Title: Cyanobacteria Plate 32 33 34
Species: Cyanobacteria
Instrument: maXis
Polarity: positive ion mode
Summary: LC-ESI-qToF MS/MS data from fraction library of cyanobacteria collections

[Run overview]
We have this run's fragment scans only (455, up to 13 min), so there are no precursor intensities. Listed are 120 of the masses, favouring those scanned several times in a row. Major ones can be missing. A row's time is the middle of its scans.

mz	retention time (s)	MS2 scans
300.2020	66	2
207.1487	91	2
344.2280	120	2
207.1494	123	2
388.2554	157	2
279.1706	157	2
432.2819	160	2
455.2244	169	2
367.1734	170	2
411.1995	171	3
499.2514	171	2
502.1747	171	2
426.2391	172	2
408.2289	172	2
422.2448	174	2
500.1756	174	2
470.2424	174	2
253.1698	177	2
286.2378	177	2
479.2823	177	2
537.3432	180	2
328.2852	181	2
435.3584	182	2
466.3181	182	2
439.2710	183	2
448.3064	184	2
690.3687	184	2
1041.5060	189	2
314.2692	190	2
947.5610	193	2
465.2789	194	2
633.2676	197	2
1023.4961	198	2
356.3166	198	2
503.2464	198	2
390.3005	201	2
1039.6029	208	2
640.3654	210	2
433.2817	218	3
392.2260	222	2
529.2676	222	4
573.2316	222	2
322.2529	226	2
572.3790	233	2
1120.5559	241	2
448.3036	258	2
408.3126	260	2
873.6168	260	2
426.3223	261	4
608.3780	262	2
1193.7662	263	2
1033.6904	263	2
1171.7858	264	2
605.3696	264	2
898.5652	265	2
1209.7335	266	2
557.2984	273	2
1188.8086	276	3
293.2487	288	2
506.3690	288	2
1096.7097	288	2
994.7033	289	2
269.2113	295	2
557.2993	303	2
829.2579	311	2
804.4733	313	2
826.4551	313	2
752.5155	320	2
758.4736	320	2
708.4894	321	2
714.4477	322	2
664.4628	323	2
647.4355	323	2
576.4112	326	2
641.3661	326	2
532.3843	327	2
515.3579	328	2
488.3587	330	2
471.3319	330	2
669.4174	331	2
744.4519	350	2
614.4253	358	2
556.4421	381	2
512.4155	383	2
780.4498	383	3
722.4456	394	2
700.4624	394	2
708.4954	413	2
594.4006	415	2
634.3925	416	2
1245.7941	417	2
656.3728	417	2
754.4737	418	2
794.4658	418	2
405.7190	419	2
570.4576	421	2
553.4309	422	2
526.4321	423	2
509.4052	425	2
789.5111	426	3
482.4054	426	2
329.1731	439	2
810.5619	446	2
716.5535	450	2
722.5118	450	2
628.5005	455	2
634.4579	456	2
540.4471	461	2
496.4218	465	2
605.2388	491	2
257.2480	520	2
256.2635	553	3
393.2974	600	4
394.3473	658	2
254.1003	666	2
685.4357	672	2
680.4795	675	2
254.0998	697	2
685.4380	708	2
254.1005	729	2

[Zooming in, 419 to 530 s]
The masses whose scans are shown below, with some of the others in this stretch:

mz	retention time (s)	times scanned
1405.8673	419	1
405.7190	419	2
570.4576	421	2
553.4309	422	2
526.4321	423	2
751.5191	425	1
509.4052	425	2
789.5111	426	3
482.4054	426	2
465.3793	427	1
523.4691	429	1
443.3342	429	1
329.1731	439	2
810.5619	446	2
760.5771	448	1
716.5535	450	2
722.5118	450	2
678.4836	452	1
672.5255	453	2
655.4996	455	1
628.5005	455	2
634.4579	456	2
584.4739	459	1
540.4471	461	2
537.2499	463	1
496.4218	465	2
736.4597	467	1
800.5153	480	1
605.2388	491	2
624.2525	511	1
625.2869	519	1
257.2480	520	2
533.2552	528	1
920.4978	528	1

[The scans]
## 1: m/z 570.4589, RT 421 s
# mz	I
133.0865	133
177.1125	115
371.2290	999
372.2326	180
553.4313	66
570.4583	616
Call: Ion formula probably C29H64NO9+. Confidence 0.65.
Candidates for C29H60O9 [M+NH4]+, with the chance of each: CCCCCCCCCCCC(C)OCCOCCOCCOCCOCCOCCOCCOCCO 0.26; CCCCCCCCCCC(CC)OCCOCCOCCOCCOCCOCCOCCOCCO (in silico) 0.03; something else 0.71
Annotated peaks: 570.4583 precursor; 553.4313 C29H61O9+ (NH3 lost); 371.2290 C16H35O9+ (C13H29N lost); 177.1125 C8H17O4+; 133.0865 C6H13O3+

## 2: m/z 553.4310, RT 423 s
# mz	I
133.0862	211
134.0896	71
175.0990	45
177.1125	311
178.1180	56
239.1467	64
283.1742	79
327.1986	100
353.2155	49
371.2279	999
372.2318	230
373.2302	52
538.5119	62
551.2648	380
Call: Ion formula probably C29H61O9+. Another ion of the same compound would help confirm this. Confidence 0.76.
Annotated peaks: 371.2279 C16H35O9+ (C13H26 lost); 353.2155 C16H33O8+; 283.1742 C12H27O7+; 177.1125 C8H17O4+; 133.0862 C6H13O3+

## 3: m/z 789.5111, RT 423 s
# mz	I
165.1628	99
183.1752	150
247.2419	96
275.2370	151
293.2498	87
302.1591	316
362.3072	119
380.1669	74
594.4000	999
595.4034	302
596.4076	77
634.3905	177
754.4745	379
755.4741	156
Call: Ion formula probably C40H73N2O13+. Another ion of the same compound would help confirm this. Confidence 0.69.
Annotated peaks: 754.4745 C40H68NO12+ (H2O + NH3 lost); 634.3905 C32H58O12+•; 594.4000 C33H56NO8+ (C7H17NO5 lost); 362.3072 C23H40NO2+; 302.1591 C14H24NO6+; 275.2370 C19H31O+; 247.2419 C18H31+; 183.1752 C12H23O+; 165.1628 C12H21+

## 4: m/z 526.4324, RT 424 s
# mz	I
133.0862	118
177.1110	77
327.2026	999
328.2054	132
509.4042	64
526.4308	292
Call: Ion C27H60NO8+, likely [M+NH4]+ of C27H56O8; structure open. Confidence 0.78.
Candidates for C27H56O8 [M+NH4]+, with the chance of each: CCCCCCCCCCCC(C)OCCOCCOCCOCCOCCOCCOCCO (in silico) 0.07; CCCCC(CCCC)(CCCC)OCCOCCOCCOCCOCCOCCOCCO 0.03; CCCCCCC(CCCCCC)OCCOCCOCCOCCOCCOCCOCCO (in silico) 0.03; CCCCCCCCCCC(CC)OCCOCCOCCOCCOCCOCCOCCO (in silico) 0.03; something else 0.84
Annotated peaks: 526.4308 precursor; 509.4042 C27H57O8+ (NH3 lost); 327.2026 C14H31O8+ (C13H29N lost)

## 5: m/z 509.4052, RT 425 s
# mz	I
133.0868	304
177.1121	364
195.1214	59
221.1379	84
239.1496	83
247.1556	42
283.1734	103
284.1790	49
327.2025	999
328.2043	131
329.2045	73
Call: Comes out with scan 4, and the two masses fit one molecule, C27H56O8, as [M+NH4]+ there and [M+H]+ here. That would make the ion C27H57O8+.
Candidates for C27H56O8 [M+H]+, with the chance of each: CCCCC(CCCC)(CCCC)OCCOCCOCCOCCOCCOCCOCCO 0.10; CCCCCCCCCCCC(C)OCCOCCOCCOCCOCCOCCOCCO (in silico) 0.08; CCCCCCCC(CCCCC)OCCOCCOCCOCCOCCOCCOCCO 0.06; something else 0.76
Annotated peaks: 327.2025 C14H31O8+ (C13H26 lost); 283.1734 C12H27O7+; 239.1496 C10H23O6+; 195.1214 C8H19O5+

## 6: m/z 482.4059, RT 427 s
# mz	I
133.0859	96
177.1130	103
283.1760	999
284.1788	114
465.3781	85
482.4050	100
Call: Ion C25H56NO7+, likely [M+NH4]+ of C25H52O7; structure open. Confidence 0.86.
Candidates for C25H52O7 [M+NH4]+, with the chance of each: CCCCCCCCCCCCCOCCOCCOCCOCCOCCOCCO 0.24; CCCCCCCCCCCC(C)OCCOCCOCCOCCOCCOCCO (in silico) 0.08; something else 0.68
Annotated peaks: 482.4050 precursor; 465.3781 C25H53O7+ (NH3 lost); 283.1760 C12H27O7+ (C13H29N lost)

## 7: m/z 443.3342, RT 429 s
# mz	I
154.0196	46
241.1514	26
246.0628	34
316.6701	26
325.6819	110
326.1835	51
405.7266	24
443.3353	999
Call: Composition C23H48NaO6+; not identified further. Another ion of the same compound would help confirm this.

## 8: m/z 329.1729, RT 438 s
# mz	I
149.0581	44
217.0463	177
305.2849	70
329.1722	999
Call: Ion formula probably C18H26NaO4+. Confidence 0.90.
Annotated peaks: 329.1722 precursor; 217.0463 C10H10NaO4+ (C8H16 lost); 149.0581 C7H10NaO2+ (C11H16O2 lost)

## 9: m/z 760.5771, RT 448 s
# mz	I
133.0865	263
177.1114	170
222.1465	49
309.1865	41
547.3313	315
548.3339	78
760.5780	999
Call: Ion C38H82NO13+, likely [M+NH4]+ of C38H78O13; structure open. Confidence 0.86.
Candidates for C38H78O13 [M+NH4]+, with the chance of each: CCCCCCCCCCCCCCOCCOCCOCCOCCOCCOCCOCCOCCOCCOCCOCCOCCO 0.10; something else 0.90
Annotated peaks: 760.5780 precursor; 547.3313 C24H51O13+; 309.1865 C21H25O2+; 177.1114 C8H17O4+; 133.0865 C6H13O3+

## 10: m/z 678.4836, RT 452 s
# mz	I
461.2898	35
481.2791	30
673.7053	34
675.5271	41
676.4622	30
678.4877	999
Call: Ion formula probably C37H70NNaO6P+. This scan alone may not settle the call.

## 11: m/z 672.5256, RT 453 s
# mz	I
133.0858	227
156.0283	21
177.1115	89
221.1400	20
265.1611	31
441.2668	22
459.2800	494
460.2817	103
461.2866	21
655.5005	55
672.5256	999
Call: Ion formula probably C34H74NO11+. Confidence 0.53.
Annotated peaks: 672.5256 precursor; 655.5005 C34H71O11+ (NH3 lost); 459.2800 C20H43O11+; 177.1115 C8H17O4+; 156.0283 C6H6NO4+; 133.0858 C6H13O3+

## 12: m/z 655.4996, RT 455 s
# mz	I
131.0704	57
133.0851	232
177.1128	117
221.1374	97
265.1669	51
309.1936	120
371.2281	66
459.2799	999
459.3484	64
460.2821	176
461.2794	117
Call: Ion C34H71O11+, likely [M+H]+ of C34H70O11; structure open. This scan alone may not settle the call. Confidence 0.85.
Candidates for C34H70O11 [M+H]+, with the chance of each: CCCCCCCCCCCCCCOCCOCCOCCOCCOCCOCCOCCOCCOCCOCCO 0.12; CCCCCCCCCCCCC(C)OCCOCCOCCOCCOCCOCCOCCOCCOCCOCCO (in silico) 0.04; something else 0.84
Annotated peaks: 459.2799 C20H43O11+ (C14H28 lost); 371.2281 C16H35O9+; 221.1374 C10H21O5+; 177.1128 C8H17O4+; 133.0851 C6H13O3+; 131.0704 C6H11O3+

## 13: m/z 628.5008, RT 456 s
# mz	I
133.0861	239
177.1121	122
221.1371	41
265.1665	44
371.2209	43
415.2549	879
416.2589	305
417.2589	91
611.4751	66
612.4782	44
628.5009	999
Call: Ion C32H70NO10+, likely [M+NH4]+ of C32H66O10; structure open. Confidence 0.88.
Candidates for C32H66O10 [M+NH4]+, with the chance of each: CCCCCCCCCCCCCCOCCOCCOCCOCCOCCOCCOCCOCCOCCO 0.39; CCCCCCCCCCCCC(C)OCCOCCOCCOCCOCCOCCOCCOCCOCCO (in silico) 0.04; something else 0.57
Annotated peaks: 628.5009 precursor; 611.4751 C32H67O10+ (NH3 lost); 415.2549 C18H39O10+; 221.1371 C10H21O5+; 177.1121 C8H17O4+; 133.0861 C6H13O3+

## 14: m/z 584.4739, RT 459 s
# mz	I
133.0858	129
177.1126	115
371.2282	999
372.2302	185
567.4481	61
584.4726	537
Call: Ion C30H66NO9+, likely [M+NH4]+ of C30H62O9; structure open. Confidence 0.79.
Candidates for C30H62O9 [M+NH4]+, with the chance of each: CCCCCCCCCCCCCCOCCOCCOCCOCCOCCOCCOCCOCCO 0.43; CCCCCCCCCCCCC(C)OCCOCCOCCOCCOCCOCCOCCOCCO (in silico) 0.05; something else 0.52
Annotated peaks: 584.4726 precursor; 567.4481 C30H63O9+ (NH3 lost); 371.2282 C16H35O9+; 177.1126 C8H17O4+; 133.0858 C6H13O3+

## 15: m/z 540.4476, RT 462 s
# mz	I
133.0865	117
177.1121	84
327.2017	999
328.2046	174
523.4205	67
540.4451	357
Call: Ion C28H62NO8+, likely [M+NH4]+ of C28H58O8; structure open. Confidence 0.86.
Candidates for C28H58O8 [M+NH4]+, with the chance of each: CCCCCCCCCCCCCCOCCOCCOCCOCCOCCOCCOCCO 0.10; CCCCCCCCCCCCC(C)OCCOCCOCCOCCOCCOCCOCCO (in silico) 0.04; something else 0.86
Annotated peaks: 540.4451 precursor; 523.4205 C28H59O8+ (NH3 lost); 327.2017 C14H31O8+

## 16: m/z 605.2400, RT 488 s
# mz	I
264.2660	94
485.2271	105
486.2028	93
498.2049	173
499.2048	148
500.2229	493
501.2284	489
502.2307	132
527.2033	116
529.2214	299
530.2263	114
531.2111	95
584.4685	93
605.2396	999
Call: Ion formula probably C35H33N4O6+. Confidence 0.60. Likely class: Tetrapyrroles and derivatives.
Candidates for C35H32N4O6 [M+H]+, with the chance of each: C=Cc1c(C)c2cc3nc(c4c5[nH]c(cc6nc(cc1[nH]2)C(C)=C6CC)c(C)c5C(=O)C4(O)C(=O)OC)C(C=CC(=O)O)=C3C 0.16; C=Cc1c(C)c2cc3nc(c4c5[nH]c(cc6nc(cc1[nH]2)C1(C)OC61CC)c(C)c5C(O)=C4C(=O)OC)C(C=CC(=O)O)=C3C (in silico) 0.03; something else 0.81
Annotated peaks: 605.2396 precursor; 529.2214 C33H29N4O3+ (C2H4O3 lost); 527.2033 C30H29N3O6+•; 500.2229 C34H30NO3+ (CH3N3O3 lost); 499.2048 C33H27N2O3+ (C2H6N2O3 lost)

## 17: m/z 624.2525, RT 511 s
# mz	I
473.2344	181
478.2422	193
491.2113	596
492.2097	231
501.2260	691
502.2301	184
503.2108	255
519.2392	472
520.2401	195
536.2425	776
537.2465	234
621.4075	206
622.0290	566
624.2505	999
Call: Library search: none. No confident formula. Mass differences fit C5H8O4 to 492.2097.

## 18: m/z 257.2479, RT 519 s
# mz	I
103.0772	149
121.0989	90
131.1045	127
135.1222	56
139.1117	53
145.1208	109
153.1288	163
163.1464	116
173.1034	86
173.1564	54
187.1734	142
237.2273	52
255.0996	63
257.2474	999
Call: Ion C16H33O2+, likely [M+H]+ of C16H32O2; structure open.

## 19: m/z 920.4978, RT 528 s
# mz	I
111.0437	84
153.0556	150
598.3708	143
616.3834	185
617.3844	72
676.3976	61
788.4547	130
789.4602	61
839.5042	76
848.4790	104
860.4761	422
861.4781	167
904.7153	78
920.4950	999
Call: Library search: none. No confident formula. Mass differences fit C2H4O2 to 860.4761, C5H8O4 to 788.4547.

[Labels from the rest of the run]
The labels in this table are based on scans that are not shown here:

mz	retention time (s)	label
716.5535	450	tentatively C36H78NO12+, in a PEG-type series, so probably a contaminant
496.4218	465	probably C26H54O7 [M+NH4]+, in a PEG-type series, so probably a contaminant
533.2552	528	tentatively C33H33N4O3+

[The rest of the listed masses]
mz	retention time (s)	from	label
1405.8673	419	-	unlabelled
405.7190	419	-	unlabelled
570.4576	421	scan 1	tentatively C29H64NO9+
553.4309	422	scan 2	tentatively C29H61O9+
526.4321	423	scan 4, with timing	probably [M+NH4]+ of the molecule that gives 509.4052 (C27H56O8)
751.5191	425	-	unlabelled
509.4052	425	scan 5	probably C27H56O8 [M+H]+
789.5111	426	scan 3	tentatively C40H73N2O13+
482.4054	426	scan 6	probably C25H52O7 [M+NH4]+
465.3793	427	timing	probably [M+H]+ of the molecule that gives 482.4054 (C25H52O7)
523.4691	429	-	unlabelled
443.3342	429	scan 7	probably C23H48NaO6+
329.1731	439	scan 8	tentatively C18H26NaO4+
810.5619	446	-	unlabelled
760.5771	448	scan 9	probably C38H78O13 [M+NH4]+, in a PEG-type series, so probably a contaminant
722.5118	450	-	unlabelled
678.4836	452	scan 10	tentatively C37H70NNaO6P+
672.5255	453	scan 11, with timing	probably [M+NH4]+ of the molecule that gives 655.4996 (C34H70O11)
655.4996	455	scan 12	probably C34H70O11 [M+H]+
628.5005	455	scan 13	probably C32H66O10 [M+NH4]+, in a PEG-type series, so probably a contaminant
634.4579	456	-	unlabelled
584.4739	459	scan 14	probably C30H62O9 [M+NH4]+, in a PEG-type series, so probably a contaminant
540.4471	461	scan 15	probably C28H58O8 [M+NH4]+, in a PEG-type series, so probably a contaminant
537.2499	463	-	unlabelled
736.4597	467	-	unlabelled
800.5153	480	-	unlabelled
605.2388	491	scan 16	tentatively C35H33N4O6+
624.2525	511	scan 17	unlabelled
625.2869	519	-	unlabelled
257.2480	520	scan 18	probably C16H32O2 [M+H]+
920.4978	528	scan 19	unlabelled

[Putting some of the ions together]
- At 425 s, 2 masses probably come from one molecule, C27H56O8: 509.4052 [M+H]+ and 526.4321 [M+NH4]+.
- At 426 s, 2 masses probably come from one molecule, C25H52O7: 482.4054 [M+NH4]+ and 465.3793 [M+H]+.
- At 455 s, 2 masses probably come from one molecule, C34H70O11: 655.4996 [M+H]+ and 672.5255 [M+NH4]+.